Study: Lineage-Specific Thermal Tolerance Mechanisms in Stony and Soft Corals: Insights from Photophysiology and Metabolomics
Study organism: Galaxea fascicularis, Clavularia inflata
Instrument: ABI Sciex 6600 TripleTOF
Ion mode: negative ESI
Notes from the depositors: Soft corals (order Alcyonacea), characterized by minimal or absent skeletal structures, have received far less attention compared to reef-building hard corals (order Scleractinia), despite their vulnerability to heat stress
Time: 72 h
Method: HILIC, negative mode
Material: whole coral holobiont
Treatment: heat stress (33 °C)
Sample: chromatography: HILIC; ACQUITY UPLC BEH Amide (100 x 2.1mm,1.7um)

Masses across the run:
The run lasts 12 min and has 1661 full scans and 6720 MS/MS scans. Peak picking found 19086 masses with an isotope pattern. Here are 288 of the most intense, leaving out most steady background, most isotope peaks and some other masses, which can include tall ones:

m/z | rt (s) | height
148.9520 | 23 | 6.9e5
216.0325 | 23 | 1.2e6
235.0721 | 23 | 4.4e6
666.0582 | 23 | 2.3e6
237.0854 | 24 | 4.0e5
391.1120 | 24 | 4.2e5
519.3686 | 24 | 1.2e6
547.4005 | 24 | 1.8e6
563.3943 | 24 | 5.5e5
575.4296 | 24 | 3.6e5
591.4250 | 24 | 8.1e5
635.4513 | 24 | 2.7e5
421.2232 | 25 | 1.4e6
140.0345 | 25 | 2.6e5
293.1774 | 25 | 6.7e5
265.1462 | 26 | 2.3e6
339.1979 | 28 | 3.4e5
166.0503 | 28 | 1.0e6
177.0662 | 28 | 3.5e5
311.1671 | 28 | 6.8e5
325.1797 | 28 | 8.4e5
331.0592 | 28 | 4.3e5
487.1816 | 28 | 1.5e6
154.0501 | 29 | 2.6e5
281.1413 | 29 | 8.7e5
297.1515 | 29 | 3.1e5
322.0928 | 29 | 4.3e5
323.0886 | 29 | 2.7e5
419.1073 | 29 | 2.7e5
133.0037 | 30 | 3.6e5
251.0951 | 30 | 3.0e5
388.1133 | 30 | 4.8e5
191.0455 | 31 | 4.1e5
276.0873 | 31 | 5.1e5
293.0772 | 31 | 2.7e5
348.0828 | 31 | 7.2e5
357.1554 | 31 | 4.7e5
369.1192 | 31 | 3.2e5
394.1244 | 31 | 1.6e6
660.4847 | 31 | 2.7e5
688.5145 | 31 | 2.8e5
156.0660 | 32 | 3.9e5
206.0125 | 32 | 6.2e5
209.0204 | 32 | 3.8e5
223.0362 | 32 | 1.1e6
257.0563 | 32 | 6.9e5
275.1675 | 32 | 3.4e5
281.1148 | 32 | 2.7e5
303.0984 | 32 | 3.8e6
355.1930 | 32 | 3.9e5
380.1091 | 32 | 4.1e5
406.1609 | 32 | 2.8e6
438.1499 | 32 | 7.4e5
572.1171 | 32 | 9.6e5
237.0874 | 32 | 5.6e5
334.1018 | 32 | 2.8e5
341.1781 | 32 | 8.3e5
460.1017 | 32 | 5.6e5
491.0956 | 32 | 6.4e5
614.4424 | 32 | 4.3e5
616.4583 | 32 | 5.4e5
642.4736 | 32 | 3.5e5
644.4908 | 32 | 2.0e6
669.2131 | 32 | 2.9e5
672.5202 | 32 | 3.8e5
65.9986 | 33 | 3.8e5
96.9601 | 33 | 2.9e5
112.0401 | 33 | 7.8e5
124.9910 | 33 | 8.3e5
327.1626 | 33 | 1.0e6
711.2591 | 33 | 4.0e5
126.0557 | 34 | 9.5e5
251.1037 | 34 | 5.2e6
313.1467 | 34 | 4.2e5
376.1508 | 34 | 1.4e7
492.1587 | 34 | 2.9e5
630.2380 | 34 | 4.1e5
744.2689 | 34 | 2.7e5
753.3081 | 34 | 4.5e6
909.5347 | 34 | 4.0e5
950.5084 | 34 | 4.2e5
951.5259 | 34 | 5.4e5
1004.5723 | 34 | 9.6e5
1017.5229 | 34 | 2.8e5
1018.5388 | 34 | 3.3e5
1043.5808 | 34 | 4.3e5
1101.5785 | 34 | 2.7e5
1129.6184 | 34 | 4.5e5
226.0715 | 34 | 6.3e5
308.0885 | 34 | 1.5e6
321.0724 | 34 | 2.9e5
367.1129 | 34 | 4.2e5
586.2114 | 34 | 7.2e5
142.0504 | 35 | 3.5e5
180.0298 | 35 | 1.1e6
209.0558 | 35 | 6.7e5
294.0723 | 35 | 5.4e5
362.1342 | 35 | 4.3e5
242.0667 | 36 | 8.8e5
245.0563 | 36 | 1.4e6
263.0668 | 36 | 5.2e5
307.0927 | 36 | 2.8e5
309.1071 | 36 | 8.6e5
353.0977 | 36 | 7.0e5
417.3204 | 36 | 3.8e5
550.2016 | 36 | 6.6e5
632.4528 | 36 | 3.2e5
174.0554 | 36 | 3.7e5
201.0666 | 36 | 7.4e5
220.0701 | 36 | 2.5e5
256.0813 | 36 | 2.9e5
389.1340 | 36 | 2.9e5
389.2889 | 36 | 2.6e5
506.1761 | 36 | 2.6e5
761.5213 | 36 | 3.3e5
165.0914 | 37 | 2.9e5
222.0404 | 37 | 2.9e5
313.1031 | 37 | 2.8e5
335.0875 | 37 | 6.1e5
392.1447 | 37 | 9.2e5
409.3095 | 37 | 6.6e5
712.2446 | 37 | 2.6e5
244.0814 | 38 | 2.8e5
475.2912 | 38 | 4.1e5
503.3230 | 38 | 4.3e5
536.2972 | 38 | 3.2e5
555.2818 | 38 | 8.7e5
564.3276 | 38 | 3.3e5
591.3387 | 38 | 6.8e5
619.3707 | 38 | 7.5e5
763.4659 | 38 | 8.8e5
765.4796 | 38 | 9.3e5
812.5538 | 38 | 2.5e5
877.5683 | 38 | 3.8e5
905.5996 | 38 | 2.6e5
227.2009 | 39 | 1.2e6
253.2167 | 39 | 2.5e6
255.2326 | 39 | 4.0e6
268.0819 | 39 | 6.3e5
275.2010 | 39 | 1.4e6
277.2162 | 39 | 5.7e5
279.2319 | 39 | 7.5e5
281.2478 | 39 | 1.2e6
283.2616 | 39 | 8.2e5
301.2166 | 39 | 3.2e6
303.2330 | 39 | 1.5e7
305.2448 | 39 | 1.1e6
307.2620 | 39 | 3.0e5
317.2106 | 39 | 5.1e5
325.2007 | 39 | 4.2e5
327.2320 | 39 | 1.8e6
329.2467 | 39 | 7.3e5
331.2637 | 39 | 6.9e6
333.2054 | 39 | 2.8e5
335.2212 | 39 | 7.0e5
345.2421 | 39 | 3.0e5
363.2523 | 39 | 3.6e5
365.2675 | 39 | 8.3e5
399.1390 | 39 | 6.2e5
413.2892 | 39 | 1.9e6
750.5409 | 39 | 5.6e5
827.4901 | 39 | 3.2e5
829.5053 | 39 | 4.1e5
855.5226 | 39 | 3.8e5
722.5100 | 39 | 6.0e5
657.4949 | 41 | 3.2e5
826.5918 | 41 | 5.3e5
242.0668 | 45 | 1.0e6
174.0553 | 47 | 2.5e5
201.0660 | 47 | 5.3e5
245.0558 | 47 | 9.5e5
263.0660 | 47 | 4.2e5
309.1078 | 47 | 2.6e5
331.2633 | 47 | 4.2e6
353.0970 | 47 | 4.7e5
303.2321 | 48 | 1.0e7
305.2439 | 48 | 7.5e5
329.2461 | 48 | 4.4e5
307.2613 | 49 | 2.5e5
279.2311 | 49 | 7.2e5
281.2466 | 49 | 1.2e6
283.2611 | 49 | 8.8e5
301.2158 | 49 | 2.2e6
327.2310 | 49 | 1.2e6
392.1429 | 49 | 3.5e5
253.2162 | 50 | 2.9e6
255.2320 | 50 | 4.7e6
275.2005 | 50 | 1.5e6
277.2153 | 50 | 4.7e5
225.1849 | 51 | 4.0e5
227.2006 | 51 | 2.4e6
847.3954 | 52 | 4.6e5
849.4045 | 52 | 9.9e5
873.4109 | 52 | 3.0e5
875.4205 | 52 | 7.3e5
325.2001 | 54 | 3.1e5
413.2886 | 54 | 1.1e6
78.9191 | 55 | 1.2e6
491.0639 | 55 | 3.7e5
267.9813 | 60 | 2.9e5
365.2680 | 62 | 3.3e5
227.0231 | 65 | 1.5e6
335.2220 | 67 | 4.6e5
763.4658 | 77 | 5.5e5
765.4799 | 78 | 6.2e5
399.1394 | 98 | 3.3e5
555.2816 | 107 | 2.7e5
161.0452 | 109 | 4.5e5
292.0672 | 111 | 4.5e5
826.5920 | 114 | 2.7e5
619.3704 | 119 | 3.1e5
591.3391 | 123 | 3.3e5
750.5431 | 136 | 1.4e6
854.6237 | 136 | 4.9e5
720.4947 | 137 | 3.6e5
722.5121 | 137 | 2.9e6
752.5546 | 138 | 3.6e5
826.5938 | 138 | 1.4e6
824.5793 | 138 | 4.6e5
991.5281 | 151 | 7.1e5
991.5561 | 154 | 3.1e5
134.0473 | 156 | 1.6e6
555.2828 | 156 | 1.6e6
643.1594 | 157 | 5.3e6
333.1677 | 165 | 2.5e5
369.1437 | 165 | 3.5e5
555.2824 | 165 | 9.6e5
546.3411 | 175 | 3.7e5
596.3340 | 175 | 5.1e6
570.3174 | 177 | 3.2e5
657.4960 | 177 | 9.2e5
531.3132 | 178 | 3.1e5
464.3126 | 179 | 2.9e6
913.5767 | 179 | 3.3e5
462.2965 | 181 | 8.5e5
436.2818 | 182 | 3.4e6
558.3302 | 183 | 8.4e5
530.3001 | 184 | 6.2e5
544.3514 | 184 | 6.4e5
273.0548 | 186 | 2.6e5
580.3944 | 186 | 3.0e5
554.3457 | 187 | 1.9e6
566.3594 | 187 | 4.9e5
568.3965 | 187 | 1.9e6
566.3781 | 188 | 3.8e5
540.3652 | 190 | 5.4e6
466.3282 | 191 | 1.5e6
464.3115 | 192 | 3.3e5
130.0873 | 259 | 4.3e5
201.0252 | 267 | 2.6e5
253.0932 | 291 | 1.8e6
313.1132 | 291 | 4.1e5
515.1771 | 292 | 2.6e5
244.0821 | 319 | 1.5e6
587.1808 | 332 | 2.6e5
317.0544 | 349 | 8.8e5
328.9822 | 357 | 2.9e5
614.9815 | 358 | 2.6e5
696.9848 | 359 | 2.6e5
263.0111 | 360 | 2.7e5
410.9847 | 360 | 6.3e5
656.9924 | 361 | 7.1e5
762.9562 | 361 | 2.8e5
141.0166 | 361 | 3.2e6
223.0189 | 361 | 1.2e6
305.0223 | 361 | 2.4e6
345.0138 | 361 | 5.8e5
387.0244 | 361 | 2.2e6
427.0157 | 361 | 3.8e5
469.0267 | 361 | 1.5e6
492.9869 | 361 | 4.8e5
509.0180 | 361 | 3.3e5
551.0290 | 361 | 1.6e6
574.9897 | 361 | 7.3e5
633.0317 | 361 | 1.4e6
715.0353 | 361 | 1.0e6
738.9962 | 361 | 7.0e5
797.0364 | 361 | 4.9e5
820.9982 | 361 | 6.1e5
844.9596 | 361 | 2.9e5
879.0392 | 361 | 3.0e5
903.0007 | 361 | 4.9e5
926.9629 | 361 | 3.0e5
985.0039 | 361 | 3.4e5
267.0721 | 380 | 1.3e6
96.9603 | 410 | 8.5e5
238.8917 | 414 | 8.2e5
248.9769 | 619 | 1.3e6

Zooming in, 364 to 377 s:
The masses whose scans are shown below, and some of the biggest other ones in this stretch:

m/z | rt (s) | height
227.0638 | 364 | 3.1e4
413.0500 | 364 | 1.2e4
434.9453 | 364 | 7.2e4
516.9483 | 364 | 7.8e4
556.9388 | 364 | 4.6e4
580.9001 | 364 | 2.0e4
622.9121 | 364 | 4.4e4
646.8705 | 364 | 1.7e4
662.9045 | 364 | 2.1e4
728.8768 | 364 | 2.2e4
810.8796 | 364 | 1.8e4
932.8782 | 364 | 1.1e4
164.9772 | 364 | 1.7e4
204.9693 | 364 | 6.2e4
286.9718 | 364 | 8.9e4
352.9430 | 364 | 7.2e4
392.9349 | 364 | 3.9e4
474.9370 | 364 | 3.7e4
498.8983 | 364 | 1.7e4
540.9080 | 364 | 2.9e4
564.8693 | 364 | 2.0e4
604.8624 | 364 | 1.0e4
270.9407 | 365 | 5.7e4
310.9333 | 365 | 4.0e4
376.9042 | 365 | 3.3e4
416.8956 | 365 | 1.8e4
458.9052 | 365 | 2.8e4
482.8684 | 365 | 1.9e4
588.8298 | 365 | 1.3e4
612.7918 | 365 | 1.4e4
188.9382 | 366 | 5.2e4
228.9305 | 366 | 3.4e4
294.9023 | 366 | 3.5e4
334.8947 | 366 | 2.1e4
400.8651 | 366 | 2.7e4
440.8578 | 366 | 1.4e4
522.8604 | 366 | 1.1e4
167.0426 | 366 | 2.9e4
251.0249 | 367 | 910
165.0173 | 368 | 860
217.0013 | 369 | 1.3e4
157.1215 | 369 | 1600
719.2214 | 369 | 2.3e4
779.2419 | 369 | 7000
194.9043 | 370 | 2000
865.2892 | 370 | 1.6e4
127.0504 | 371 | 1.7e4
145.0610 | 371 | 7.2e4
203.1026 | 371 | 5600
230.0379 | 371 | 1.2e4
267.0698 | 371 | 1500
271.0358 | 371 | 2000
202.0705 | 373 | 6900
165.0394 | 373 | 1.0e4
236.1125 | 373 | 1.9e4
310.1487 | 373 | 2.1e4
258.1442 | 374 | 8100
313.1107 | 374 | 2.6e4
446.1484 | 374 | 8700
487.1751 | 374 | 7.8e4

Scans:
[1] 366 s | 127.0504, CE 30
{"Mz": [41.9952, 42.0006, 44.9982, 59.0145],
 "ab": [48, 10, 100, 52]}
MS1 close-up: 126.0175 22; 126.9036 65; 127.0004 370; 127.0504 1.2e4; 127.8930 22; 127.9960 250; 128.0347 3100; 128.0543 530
C5H7N2O2-; most likely C5H8N2O2 as [M-H]-. No structure assigned.
Fragment ions: 59.0145: C2H3O2-; 44.9982: CHO2-

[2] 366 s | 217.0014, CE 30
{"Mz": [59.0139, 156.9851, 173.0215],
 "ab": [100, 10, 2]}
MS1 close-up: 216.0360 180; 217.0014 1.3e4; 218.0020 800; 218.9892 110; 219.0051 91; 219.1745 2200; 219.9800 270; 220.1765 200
Ion formula probably C7H6ClN2O4-.
Fragment ions: 59.0139: C2H3O2-

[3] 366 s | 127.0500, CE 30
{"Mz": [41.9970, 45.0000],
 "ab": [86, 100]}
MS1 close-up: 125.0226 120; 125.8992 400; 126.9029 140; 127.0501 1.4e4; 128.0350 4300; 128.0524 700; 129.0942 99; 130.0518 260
Ion formula C5H7N2O2-; adduct and structure open. This scan alone may not settle the call.
Candidates for C5H8N2O2 [M-H]-, with the chance of each: 5,6-dihydro thymine, CC1CNC(=O)NC1=O: 12%; 5,5-Dimethylhydantoin, CC1(C)NC(=O)NC1=O: 7%; something else: 81%
Fragment ions: 45.0000: CHO2-; 41.9970: CNO-

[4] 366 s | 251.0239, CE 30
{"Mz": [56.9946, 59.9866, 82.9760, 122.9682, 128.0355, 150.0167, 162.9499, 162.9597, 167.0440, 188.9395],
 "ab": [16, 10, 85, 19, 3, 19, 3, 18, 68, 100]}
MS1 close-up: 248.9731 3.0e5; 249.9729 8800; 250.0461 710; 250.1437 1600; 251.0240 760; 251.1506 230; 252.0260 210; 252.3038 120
Likely inorganic or metal-containing ion.

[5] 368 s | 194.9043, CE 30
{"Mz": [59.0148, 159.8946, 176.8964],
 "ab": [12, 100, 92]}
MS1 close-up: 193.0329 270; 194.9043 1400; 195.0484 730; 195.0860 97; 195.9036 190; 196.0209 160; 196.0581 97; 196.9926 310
Likely inorganic or metal-containing ion. This scan alone may not settle the call.

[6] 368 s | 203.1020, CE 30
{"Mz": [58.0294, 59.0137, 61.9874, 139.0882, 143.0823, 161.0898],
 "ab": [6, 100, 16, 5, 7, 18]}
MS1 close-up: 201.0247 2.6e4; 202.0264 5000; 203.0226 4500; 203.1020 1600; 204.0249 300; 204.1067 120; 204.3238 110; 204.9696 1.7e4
Ion formula probably C8H15N2O4-. The spectrum may be mixed.
Fragment ions: 143.0823: C6H11N2O2-; 139.0882: C7H11N2O-; 59.0137: C2H3O2-; 58.0294: C2H4NO-

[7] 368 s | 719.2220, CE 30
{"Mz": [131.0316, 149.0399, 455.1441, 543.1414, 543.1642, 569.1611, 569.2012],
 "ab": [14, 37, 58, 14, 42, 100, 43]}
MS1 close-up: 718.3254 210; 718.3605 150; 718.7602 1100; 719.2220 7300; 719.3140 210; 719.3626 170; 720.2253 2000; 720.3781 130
Ion formula probably C27H43O22-. This scan alone may not settle the call.
Candidates for C27H44O22 [M-H]-, with the chance of each: CC(C)C1OC(COC2OC(CO)C(O)C(OC3OC(C(=O)O)C(O)C(O)C3O)C2O)C(O)C(OC2OC(C(=O)O)C(O)C(O)C2O)C1O: 12%; something else: 88%
Fragment ions: 569.1611: C18H33O20-; 543.1414: C16H31O20-; 455.1441: C17H27O14-

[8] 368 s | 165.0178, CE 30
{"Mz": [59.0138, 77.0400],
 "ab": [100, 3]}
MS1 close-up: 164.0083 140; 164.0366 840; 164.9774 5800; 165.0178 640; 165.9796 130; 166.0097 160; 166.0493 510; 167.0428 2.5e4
C8H5O4-; most likely C8H6O4 as [M-H]-. No structure assigned. The spectrum may be mixed.

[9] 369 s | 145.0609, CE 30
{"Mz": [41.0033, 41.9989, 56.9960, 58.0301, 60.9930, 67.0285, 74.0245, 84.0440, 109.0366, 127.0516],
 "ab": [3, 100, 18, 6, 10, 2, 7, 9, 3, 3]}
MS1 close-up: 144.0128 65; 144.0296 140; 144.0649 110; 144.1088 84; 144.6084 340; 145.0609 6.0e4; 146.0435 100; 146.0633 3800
[M-H]- of C5H10N2O3, probably Glutamine, NC(=O)CCC(N)C(=O)O. Likely class: Carboxylic acids and derivatives.
Candidates for C5H10N2O3 [M-H]-, with the chance of each: Glutamine, NC(=O)CCC(N)C(=O)O: 79%; something else: 21%
Fragment ions: 84.0440: C4H6NO-; 74.0245: C2H4NO2- glycinate; 60.9930: CHO3-; 58.0301: C2H4NO-; 41.9989: CNO- cyanate

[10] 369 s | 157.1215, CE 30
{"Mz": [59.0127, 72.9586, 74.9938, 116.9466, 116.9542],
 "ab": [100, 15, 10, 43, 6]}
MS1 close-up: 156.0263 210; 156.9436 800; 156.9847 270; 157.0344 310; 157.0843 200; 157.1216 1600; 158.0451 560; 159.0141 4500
C9H17O2-; most likely C9H18O2 as [M-H]-. No structure assigned. The spectrum may be mixed.
Candidates for C9H18O2 [M-H]-, with the chance of each: Perlargonic acid, CCCCCCCCC(=O)O: 14%; 4-Methyl-octanoic Acid, CCCCC(C)CCC(=O)O: 5%; Heptyl acetate, CCCCCCCOC(C)=O: 4%; something else: 77%
Fragment ions: 59.0127: C2H3O2-

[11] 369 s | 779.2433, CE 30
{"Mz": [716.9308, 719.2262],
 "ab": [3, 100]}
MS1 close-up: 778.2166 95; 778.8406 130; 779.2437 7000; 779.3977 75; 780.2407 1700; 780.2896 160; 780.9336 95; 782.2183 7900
Ion formula probably C29H47O24-. This ion alone may not settle the call.
Fragment ions: 719.2262: C27H43O22-

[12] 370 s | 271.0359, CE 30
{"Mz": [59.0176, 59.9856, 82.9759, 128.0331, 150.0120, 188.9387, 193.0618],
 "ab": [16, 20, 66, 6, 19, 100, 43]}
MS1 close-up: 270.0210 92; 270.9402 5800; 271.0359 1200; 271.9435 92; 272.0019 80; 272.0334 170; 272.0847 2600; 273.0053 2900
Likely inorganic or metal-containing ion. The spectrum may be mixed.

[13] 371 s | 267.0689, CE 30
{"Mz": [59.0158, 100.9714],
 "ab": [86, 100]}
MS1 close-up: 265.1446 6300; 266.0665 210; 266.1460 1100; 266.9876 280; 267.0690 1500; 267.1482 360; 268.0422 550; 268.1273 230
Ion formula C9H15O9-; adduct and structure open. This scan alone may not settle the call. Much of the strong signal is not assigned to this ion.

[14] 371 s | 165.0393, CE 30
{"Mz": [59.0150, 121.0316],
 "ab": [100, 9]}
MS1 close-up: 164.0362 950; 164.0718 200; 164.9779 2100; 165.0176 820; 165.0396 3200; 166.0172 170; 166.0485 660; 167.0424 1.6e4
Ion formula C5H9O6-; adduct and structure open. This scan alone may not settle the call.
Candidates, with the chance of each: Xylonic acid, O=C(O)C(O)C(O)C(O)CO as [M-H]-: 7%; Xylan,Birch, OC1OC(O)C(O)C(O)C1O as [M-H]-: 5%; Glycolaldehyde dimer, OC1COC(O)CO1 as [M+HCOO]-: 3%; something else: 85%
Fragment ions: 59.0150: C2H3O2-

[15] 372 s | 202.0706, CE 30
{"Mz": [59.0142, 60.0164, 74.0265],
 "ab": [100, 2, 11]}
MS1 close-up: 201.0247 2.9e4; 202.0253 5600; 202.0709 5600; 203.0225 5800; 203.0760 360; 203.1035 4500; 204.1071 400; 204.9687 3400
C8H12NO5-; most likely C8H13NO5 as [M-H]-. No structure assigned. This scan alone may not settle the call.
Fragment ions: 74.0265: C2H4NO2-; 59.0142: C2H3O2-

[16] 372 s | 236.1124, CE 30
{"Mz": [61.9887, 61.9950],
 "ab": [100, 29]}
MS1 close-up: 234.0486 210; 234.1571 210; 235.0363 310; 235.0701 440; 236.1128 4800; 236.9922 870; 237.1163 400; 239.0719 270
Ion formula probably C9H18NO6-. This scan alone may not settle the call.

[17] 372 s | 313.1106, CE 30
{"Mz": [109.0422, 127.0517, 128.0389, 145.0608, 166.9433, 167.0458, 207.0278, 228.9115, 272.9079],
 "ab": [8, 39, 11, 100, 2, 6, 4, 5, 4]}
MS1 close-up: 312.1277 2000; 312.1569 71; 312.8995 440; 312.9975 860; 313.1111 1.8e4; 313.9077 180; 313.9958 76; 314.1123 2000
Appears at about the same time as scan 9, and together they fit one molecule, C5H10N2O3, as [M-H]- there and [2M+Na-2H]- here. From this scan alone: Ion formula probably C12H17N4O6-.
Fragment ions: 167.0458: C7H7N2O3-; 145.0608: C5H9N2O3-; 127.0517: C5H7N2O2-; 109.0422: C5H5N2O-

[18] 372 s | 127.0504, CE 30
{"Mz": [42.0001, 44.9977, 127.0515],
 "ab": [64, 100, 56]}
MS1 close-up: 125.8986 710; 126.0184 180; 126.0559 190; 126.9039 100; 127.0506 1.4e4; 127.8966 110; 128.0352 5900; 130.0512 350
Appears at about the same time as scan 9, and the two masses fit one molecule, C5H10N2O3, as [M-H]- there and [M-H-H2O]- here. That would make the ion C5H7N2O2-.
Candidates for C5H8N2O2 [M-H]-, with the chance of each: 5,6-dihydro thymine, CC1CNC(=O)NC1=O: 12%; 5,5-Dimethylhydantoin, CC1(C)NC(=O)NC1=O: 7%; something else: 81%
Fragment ions: 127.0515: precursor; 44.9977: CHO2-; 42.0001: CNO-

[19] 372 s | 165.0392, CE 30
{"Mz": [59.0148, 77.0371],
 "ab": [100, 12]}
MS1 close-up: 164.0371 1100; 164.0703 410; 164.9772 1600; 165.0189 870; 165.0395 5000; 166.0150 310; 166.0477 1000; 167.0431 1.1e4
C5H9O6-; most likely C5H10O6 as [M-H]-. No structure assigned.
Candidates for C5H10O6 [M-H]-, with the chance of each: Xylonic acid, O=C(O)C(O)C(O)C(O)CO: 12%; 3,4,5,5-tetrahydroxypentanoic acid, O=C(O)CC(O)C(O)C(O)O: 4%; something else: 84%
Fragment ions: 59.0148: C2H3O2-

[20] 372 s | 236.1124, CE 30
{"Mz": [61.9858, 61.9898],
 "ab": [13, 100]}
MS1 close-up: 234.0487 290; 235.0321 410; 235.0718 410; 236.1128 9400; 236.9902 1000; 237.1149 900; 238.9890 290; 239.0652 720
Ion formula probably C9H18NO6-. This scan alone may not settle the call.

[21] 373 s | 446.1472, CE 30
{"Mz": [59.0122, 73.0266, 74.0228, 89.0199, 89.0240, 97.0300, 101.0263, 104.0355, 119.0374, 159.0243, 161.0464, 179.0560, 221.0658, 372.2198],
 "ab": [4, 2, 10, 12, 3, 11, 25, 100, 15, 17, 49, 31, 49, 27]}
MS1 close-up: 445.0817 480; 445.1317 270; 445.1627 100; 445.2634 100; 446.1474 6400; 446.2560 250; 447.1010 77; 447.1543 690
Ion formula probably C15H28NO14-.
Fragment ions: 221.0658: C8H13O7-; 179.0560: C6H11O6-; 161.0464: C6H9O5-; 104.0355: C3H6NO3-; 97.0300: C5H5O2-; 59.0122: C2H3O2-

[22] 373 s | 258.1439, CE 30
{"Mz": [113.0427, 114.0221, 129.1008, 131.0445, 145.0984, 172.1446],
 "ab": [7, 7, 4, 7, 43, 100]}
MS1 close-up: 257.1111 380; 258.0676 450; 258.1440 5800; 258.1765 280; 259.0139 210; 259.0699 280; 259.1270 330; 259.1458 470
C11H20N3O4-; most likely C11H21N3O4 as [M-H]-. No structure assigned.
Candidates for C11H21N3O4 [M-H]-, with the chance of each: CC(=O)NC(C)C(=O)NC(CCCCN)C(=O)O (in silico): 10%; something else: 90%
Fragment ions: 172.1446: C8H18N3O-; 145.0984: C6H13N2O2-; 131.0445: C4H7N2O3-

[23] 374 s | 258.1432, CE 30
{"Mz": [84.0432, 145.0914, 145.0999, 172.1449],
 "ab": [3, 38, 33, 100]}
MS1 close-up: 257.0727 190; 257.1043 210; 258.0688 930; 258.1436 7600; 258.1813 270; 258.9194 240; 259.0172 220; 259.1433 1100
Ion formula probably C11H20N3O4-. This scan alone may not settle the call.
Candidates for C11H21N3O4 [M-H]-, with the chance of each: CC(=O)NC(C)C(=O)NC(CCCCN)C(=O)O (in silico): 8%; Hydroxyprolyl-Lysine, NCCCCC(NC(=O)C1CC(O)CN1)C(=O)O: 3%; something else: 89%
Fragment ions: 172.1449: C8H18N3O-; 145.0999: C6H13N2O2-

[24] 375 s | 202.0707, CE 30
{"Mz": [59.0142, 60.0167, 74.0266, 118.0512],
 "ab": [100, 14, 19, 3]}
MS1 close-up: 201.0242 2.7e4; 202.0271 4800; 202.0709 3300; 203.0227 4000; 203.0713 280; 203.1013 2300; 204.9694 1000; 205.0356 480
C8H12NO5-; most likely C8H13NO5 as [M-H]-. No structure assigned. This scan alone may not settle the call. The spectrum may be mixed.
Fragment ions: 74.0266: C2H4NO2-; 59.0142: C2H3O2-

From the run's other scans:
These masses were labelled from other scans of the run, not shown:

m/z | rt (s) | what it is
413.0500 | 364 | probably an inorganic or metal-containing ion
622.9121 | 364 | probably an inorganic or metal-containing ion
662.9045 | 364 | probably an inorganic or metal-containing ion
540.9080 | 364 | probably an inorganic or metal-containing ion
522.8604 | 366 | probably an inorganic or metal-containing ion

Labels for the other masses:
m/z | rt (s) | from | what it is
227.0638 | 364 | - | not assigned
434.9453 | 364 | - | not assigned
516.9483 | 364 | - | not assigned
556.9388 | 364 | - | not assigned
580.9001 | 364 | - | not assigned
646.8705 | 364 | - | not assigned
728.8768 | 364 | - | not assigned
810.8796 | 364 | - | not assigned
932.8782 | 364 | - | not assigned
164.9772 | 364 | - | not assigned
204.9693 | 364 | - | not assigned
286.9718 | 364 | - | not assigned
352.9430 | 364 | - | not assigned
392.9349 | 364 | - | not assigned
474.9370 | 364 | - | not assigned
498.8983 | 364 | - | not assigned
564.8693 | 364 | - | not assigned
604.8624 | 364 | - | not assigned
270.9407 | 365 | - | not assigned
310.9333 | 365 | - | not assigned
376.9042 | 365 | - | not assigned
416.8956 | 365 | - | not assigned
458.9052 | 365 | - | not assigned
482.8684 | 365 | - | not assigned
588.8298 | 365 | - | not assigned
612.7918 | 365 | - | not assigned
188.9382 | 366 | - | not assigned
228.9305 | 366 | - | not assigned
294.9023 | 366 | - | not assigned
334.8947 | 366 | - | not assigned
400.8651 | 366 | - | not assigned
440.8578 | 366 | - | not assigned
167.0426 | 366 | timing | probably [M+Na-2H]- of the molecule that gives 145.0610 (likely Glutamine)
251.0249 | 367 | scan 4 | probably an inorganic or metal-containing ion
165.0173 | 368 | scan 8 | probably C8H6O4 [M-H]- (the spectrum may be mixed)
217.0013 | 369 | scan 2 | tentatively C7H6ClN2O4-
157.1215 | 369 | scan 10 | probably C9H18O2 [M-H]- (the spectrum may be mixed)
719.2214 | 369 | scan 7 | tentatively C27H43O22-
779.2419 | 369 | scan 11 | tentatively C29H47O24-
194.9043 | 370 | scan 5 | probably an inorganic or metal-containing ion
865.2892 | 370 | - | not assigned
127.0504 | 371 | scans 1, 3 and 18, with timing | probably [M-H-H2O]- of the molecule that gives 145.0610 (likely Glutamine)
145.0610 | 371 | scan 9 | likely Glutamine, C5H10N2O3 [M-H]-
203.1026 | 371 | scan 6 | tentatively C8H15N2O4- (the spectrum may be mixed)
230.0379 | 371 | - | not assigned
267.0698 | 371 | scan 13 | probably C9H15O9- (the spectrum may be mixed)
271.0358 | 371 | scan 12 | probably an inorganic or metal-containing ion
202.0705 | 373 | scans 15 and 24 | probably C8H13NO5 [M-H]-
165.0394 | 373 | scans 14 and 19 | probably C5H10O6 [M-H]-
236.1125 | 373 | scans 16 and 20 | tentatively C9H18NO6-
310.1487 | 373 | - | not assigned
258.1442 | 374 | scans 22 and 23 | probably C11H21N3O4 [M-H]-
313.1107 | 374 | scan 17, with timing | tentatively C12H17N4O6-, though it may just be [2M+Na-2H]- of the molecule that gives 145.0610 (likely Glutamine)
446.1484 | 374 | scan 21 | tentatively C15H28NO14-
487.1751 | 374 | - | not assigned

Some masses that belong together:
- At 371 s, 3 masses probably come from one molecule, likely Glutamine (C5H10N2O3): 145.0610 [M-H]-, 167.0426 [M+Na-2H]- and 127.0504 [M-H-H2O]-.